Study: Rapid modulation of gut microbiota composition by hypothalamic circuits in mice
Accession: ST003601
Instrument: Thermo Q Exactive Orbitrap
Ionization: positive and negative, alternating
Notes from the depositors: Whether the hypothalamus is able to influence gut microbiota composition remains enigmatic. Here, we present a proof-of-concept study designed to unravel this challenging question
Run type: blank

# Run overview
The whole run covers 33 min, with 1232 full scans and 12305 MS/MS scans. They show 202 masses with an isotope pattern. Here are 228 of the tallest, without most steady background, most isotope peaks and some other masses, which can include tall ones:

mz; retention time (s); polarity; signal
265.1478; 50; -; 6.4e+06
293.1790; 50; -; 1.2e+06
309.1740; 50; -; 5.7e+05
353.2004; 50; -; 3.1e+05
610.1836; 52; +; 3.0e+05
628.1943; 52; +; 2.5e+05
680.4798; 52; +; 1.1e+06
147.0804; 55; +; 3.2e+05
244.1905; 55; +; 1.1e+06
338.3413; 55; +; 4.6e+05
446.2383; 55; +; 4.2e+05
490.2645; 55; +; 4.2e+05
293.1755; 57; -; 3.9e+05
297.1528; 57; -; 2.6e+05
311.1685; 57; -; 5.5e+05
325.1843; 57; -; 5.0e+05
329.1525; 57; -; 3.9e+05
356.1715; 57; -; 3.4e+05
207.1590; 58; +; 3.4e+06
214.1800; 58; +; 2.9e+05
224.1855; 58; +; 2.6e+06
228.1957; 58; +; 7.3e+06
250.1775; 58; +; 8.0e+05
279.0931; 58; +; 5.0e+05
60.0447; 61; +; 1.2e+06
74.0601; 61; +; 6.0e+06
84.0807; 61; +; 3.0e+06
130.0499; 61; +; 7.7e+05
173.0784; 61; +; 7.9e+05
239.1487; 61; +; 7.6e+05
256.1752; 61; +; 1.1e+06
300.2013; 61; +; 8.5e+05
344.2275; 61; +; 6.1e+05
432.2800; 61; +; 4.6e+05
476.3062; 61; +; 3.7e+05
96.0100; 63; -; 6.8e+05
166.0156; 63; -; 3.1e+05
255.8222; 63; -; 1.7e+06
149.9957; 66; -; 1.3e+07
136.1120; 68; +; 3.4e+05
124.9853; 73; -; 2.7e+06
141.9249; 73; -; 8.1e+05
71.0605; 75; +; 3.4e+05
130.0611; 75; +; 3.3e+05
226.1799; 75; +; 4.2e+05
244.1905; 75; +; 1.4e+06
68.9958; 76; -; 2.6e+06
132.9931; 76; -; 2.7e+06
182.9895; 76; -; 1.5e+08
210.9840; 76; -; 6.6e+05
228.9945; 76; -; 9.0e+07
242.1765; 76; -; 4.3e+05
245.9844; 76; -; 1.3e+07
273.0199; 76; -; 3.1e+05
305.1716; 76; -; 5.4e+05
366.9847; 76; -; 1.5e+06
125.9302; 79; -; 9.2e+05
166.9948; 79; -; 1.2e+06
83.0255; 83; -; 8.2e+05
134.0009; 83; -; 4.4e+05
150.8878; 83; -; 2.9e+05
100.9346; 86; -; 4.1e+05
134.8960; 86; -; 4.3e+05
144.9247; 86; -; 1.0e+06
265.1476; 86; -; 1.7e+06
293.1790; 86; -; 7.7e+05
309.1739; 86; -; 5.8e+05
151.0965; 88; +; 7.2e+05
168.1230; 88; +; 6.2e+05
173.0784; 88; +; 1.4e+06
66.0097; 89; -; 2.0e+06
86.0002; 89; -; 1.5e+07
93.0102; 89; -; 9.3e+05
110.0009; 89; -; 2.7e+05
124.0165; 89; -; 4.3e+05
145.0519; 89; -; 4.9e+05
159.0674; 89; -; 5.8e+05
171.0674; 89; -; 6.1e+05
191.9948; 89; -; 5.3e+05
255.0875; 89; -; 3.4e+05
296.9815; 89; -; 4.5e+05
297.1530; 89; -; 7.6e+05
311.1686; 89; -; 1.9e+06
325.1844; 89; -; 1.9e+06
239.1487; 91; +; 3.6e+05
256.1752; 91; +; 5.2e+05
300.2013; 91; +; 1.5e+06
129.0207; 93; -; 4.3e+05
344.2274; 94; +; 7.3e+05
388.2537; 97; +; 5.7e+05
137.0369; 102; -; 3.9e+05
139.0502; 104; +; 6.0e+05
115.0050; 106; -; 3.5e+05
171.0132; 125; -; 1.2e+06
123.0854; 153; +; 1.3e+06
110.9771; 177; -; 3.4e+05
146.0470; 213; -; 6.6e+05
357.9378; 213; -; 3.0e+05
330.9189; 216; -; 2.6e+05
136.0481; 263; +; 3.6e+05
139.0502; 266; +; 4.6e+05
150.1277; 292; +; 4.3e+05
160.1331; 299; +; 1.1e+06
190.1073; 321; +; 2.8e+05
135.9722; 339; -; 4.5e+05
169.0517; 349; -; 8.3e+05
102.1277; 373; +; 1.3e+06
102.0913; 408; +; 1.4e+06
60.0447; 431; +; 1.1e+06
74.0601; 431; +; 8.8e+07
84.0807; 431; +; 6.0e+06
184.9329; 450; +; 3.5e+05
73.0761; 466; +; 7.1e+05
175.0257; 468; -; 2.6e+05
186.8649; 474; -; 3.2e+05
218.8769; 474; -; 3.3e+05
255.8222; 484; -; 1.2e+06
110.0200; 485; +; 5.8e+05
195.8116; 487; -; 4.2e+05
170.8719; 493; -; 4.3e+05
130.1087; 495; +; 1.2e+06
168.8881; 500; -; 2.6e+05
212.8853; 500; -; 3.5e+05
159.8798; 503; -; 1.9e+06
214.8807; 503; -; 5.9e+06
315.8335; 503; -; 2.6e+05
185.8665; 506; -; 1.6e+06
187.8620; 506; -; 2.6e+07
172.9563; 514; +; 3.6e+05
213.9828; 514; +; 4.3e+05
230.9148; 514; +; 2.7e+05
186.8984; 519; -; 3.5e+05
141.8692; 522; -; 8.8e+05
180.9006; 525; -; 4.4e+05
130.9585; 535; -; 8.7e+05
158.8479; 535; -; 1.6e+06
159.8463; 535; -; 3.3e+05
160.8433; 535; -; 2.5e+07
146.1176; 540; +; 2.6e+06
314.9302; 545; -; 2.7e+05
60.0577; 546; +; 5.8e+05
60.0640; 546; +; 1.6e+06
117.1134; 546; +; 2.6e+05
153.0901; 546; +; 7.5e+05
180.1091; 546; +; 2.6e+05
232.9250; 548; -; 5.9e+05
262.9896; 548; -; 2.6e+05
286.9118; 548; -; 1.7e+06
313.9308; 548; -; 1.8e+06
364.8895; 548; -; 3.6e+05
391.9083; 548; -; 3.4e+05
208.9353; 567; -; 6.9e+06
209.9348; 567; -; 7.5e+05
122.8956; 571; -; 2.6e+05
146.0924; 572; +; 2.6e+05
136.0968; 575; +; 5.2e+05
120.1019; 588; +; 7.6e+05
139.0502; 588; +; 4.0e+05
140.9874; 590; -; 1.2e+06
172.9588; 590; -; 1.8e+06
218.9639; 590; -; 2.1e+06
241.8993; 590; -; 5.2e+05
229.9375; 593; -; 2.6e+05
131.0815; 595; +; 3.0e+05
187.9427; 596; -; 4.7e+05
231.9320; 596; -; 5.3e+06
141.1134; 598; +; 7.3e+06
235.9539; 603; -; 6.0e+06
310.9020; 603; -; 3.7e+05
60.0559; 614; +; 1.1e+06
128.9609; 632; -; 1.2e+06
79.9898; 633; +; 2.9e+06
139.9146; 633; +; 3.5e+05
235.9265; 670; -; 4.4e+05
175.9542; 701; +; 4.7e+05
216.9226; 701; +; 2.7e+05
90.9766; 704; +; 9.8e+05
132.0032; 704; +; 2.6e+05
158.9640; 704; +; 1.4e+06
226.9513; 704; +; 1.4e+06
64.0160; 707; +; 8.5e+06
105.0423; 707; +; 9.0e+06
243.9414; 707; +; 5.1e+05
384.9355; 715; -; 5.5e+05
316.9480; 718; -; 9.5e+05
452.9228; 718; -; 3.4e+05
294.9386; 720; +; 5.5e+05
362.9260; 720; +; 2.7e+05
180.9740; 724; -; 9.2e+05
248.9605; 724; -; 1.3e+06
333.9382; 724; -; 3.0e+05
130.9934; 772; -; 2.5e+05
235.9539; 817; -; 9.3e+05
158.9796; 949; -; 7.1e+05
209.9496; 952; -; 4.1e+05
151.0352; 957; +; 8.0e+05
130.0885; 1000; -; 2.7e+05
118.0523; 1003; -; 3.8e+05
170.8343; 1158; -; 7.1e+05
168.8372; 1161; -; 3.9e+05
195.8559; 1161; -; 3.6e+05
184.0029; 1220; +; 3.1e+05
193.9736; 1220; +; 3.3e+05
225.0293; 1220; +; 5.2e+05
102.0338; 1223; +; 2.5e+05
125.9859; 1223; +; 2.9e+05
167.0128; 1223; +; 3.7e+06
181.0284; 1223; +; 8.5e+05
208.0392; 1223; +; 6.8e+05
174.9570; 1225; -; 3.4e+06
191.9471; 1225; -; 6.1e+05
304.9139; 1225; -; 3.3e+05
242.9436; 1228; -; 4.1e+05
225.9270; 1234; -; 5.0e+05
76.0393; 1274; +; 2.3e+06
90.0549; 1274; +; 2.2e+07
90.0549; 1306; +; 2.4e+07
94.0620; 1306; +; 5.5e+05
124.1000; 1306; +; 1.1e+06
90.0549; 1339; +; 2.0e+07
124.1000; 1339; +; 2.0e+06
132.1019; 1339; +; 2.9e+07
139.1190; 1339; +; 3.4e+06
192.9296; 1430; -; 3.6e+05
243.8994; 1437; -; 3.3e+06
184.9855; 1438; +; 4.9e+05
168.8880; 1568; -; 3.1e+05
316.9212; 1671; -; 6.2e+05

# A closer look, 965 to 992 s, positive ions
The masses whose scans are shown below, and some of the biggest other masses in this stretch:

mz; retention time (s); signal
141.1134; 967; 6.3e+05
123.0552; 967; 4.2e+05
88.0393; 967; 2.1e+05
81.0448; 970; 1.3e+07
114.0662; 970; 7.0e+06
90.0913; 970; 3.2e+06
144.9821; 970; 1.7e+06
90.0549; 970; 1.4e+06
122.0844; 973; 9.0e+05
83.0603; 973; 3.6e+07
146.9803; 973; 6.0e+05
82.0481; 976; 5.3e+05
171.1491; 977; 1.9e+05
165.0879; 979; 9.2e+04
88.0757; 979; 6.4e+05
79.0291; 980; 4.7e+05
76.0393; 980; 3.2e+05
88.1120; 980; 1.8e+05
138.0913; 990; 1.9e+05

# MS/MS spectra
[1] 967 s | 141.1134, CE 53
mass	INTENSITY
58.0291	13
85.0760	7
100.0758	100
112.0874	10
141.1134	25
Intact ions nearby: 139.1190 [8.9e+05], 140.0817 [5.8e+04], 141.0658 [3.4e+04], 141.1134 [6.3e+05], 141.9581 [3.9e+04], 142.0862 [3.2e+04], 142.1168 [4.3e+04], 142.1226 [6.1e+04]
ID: Ion formula C6H13N4+; adduct and structure open.

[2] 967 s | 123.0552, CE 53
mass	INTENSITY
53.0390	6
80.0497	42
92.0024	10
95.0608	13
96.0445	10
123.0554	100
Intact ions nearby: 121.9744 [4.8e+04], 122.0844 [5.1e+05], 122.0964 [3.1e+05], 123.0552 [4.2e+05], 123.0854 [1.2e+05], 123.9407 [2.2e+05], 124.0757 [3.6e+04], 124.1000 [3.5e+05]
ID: [M+H]+ of C6H6N2O, probably Nicotinamide, NC(=O)c1cccnc1. Likely class: Pyridines and derivatives.
Structure candidates for C6H6N2O [M+H]+, most likely first: Nicotinamide, NC(=O)c1cccnc1 (89%); Isonicotinamide, NC(=O)c1ccncc1 (4%); not listed (7%)
Peak formulas, by exact mass: m/z 53.0390 C4H5+ (C2H2N2O lost); m/z 80.0497 C5H6N+ (HNCO lost); m/z 95.0608 C5H7N2+ (CO lost); m/z 96.0445 C5H6NO+ (HCN lost); m/z 123.0554 precursor

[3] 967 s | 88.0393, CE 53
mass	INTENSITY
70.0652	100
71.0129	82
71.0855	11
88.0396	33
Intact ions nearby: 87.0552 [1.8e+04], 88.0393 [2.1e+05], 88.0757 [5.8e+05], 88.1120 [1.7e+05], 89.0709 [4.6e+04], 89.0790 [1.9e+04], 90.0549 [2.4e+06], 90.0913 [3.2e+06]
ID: Ion formula C3H6NO2+; adduct and structure open. The spectrum may be mixed.

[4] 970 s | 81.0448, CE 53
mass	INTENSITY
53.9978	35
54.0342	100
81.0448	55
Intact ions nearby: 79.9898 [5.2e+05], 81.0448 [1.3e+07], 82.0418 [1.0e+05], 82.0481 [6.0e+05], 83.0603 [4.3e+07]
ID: C4H5N2+; most likely C4H4N2 as [M+H]+. No structure assigned.
Structure candidates for C4H4N2 [M+H]+, most likely first: Pyrimidine, c1cncnc1 (29%); Pyridazine, c1ccnnc1 (7%); Pyrazine, c1cnccn1 (7%); not listed (57%)
Peak formulas, by exact mass: m/z 54.0342 C3H4N+ (HCN lost); m/z 81.0448 precursor

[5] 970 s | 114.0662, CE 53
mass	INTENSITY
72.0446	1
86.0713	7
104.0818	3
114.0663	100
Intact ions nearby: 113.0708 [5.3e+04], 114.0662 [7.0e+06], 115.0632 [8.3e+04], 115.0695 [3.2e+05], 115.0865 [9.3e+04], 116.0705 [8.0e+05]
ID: [M+H]+ of C4H7N3O, probably Creatinine, CN1CC(=O)NC1=N.
Structure candidates, most likely first: Creatinine, CN1CC(=O)NC1=N as [M+H]+ (71%); Creatine, CN(CC(=O)O)C(=N)N as [M+H-H2O]+ (5%); not listed (24%)
Peak formulas, by exact mass: m/z 72.0446 C3H6NO+ (CH2N2 lost); m/z 86.0713 C3H8N3+ (CO lost); m/z 114.0663 precursor

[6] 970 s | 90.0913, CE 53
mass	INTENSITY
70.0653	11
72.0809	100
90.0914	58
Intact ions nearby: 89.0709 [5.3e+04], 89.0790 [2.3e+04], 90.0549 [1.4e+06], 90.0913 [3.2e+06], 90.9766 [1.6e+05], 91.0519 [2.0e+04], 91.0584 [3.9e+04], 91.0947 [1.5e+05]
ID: [M+H]+ of C4H11NO, probably Dimethylethanolamine, CN(C)CCO. Likely class: Organonitrogen compounds.
Structure candidates for C4H11NO [M+H]+, most likely first: Dimethylethanolamine, CN(C)CCO (77%); not listed (23%)
Peak formulas, by exact mass: m/z 72.0809 C4H10N+ (H2O lost); m/z 90.0914 precursor

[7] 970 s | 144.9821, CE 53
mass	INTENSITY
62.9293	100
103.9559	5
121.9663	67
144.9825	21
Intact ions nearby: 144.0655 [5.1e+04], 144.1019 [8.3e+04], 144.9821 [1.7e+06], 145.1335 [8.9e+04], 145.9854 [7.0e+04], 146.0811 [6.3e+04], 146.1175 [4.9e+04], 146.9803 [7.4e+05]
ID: Likely inorganic or metal-containing ion.

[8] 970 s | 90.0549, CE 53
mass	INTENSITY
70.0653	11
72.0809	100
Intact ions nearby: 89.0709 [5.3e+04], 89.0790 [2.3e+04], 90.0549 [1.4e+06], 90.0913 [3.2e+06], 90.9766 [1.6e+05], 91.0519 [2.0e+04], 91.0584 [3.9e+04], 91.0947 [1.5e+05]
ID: Ion formula C3H8NO2+; adduct and structure open. Some main peaks are unassigned, so the spectrum may be mixed. The spectrum may be mixed.

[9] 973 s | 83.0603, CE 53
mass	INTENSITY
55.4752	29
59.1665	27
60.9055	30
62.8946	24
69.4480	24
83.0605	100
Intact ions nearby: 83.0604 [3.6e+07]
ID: Ion formula C4H7N2+; adduct and structure open. A better scan would help confirm this. Some main peaks are unassigned, so the spectrum may be mixed.

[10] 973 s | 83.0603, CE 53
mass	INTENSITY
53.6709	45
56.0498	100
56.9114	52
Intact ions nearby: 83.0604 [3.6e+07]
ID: C4H7N2+; most likely C4H6N2 as [M+H]+. No structure assigned.
Structure candidates for C4H6N2 [M+H]+, most likely first: Fomepizole, Cc1cn[nH]c1 (17%); 4-methylimidazole, Cc1cnc[nH]1 (5%); not listed (78%)
Peak formulas, by exact mass: m/z 56.0498 C3H6N+ (HCN lost)

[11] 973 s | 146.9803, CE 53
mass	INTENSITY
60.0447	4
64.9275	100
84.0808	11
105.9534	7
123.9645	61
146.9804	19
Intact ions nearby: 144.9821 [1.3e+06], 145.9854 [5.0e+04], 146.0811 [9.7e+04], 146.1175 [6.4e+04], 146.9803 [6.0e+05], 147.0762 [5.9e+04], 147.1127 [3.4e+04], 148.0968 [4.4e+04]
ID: Likely inorganic or metal-containing ion.

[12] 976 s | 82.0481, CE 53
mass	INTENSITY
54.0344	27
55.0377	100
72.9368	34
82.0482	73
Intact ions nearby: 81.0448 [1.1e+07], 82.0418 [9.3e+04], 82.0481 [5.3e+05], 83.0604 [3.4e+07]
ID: Ion formula C4H5N2+; adduct and structure open. The selected precursor is its M+1 isotope peak.

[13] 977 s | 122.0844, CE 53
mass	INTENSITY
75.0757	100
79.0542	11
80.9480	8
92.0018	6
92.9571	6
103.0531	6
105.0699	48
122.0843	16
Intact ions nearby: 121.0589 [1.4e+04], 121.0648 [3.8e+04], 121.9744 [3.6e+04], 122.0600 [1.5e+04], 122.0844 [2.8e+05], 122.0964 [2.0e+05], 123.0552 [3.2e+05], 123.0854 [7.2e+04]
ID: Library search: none. Formula: undetermined.

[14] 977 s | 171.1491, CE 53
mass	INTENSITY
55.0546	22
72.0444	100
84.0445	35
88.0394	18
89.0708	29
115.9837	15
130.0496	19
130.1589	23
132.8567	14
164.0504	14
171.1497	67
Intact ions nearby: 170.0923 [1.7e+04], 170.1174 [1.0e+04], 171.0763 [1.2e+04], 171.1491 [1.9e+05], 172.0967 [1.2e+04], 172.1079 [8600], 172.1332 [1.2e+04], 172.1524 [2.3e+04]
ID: Tentatively 3-Cyclohexyl-1,1-dimethylurea, CN(C)C(=O)NC1CCCCC1 (C9H18N2O, [M+H]+).
Structure candidates for C9H18N2O [M+H]+, most likely first: 3-Cyclohexyl-1,1-dimethylurea, CN(C)C(=O)NC1CCCCC1 (59%); N,N,4,4,6-pentamethyl-5,6-dihydro-1,3-oxazin-2-amine, CC1CC(C)(C)N=C(N(C)C)O1 (10%); not listed (31%)
Peak formulas, by exact mass: m/z 55.0546 C4H7+; m/z 72.0444 C3H6NO+ (C6H13N lost); m/z 84.0445 C4H6NO+ (C5H13N lost); m/z 89.0708 C3H9N2O+ (C6H10 lost); m/z 171.1497 precursor

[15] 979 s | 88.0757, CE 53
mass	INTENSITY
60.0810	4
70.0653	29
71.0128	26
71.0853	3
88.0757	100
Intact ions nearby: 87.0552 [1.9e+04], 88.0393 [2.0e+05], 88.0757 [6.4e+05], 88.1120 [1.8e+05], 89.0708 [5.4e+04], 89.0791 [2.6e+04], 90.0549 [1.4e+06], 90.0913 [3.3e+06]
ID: C4H10NO+; most likely C4H9NO as [M+H]+. No structure assigned.
Structure candidates for C4H9NO [M+H]+, most likely first: 2-(1-Aziridinyl)ethanol, OCCN1CC1 (10%); Morpholine, C1COCCN1 (5%); pyrrolidin-3-ol, OC1CCNC1 (4%); not listed (81%)
Peak formulas, by exact mass: m/z 60.0810 C3H10N+ (CO lost); m/z 70.0653 C4H8N+ (H2O lost); m/z 88.0757 precursor

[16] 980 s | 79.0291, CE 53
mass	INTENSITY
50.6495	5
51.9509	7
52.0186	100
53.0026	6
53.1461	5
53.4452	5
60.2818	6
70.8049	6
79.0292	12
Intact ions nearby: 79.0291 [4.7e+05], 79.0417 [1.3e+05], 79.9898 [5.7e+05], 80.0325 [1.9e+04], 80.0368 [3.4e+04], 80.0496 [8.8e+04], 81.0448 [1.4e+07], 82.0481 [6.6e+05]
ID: C4H3N2+; most likely C4H2N2 as [M+H]+. No structure assigned.
Peak formulas, by exact mass: m/z 52.0186 C3H2N+ (HCN lost); m/z 79.0292 precursor

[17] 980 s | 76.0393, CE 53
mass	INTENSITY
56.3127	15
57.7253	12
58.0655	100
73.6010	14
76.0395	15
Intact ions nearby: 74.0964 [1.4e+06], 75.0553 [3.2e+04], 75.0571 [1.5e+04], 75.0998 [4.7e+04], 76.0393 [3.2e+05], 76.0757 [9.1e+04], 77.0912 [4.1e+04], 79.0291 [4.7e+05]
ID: Ion formula C2H6NO2+; adduct and structure open. A better scan would help confirm this. Some main peaks are unassigned, so the spectrum may be mixed.

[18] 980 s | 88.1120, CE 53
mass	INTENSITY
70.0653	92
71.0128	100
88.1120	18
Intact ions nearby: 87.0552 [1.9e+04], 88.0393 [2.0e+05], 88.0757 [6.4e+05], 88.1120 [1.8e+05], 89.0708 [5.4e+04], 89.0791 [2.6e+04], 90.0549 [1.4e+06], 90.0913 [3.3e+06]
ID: Ion formula C5H14N+; adduct and structure open. The spectrum may be mixed.

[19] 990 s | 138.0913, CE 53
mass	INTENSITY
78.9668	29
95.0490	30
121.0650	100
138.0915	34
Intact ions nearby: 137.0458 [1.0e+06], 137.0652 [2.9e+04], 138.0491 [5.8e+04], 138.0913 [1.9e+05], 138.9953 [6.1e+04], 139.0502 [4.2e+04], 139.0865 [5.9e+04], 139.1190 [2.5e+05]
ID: Ion formula C8H12NO+; adduct and structure open.
Peak formulas, by exact mass: m/z 95.0490 C6H7O+ (C2H5N lost); m/z 121.0650 C8H9O+ (NH3 lost); m/z 138.0915 precursor

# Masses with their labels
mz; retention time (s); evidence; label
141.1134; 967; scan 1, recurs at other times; probably C6H13N4+ (perhaps background, or a peak's tail)
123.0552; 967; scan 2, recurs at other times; likely Nicotinamide, C6H6N2O [M+H]+ (perhaps background, or a peak's tail)
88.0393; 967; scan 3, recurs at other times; probably C3H6NO2+ (the spectrum may be mixed) (perhaps background, or a peak's tail)
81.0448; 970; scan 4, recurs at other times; probably C4H4N2 [M+H]+ (perhaps background, or a peak's tail)
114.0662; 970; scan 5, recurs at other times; likely Creatinine, C4H7N3O [M+H]+ (perhaps background, or a peak's tail)
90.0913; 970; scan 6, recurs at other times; likely Dimethylethanolamine, C4H11NO [M+H]+ (perhaps background, or a peak's tail)
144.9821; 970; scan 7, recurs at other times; probably an inorganic or metal-containing ion (perhaps background, or a peak's tail)
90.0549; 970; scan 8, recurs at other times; probably C3H8NO2+ (the spectrum may be mixed) (perhaps background, or a peak's tail)
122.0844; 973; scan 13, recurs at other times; unlabelled (perhaps background, or a peak's tail)
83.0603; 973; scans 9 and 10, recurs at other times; probably C4H6N2 [M+H]+ (perhaps background, or a peak's tail)
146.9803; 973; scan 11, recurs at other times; probably an inorganic or metal-containing ion (perhaps background, or a peak's tail)
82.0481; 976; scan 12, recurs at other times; perhaps an isotope peak of C4H5N2+ (perhaps background, or a peak's tail)
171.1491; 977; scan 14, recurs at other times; tentatively 3-Cyclohexyl-1,1-dimethylurea, C9H18N2O [M+H]+ (perhaps background, or a peak's tail)
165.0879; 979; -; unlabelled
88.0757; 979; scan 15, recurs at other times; probably C4H9NO [M+H]+ (perhaps background, or a peak's tail)
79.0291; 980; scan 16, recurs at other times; probably C4H2N2 [M+H]+ (perhaps background, or a peak's tail)
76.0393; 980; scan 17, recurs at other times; probably C2H6NO2+ (the spectrum may be mixed) (perhaps background, or a peak's tail)
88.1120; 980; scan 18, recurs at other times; probably C5H14N+ (the spectrum may be mixed) (perhaps background, or a peak's tail)
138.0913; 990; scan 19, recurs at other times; C8H12NO+ (perhaps background, or a peak's tail)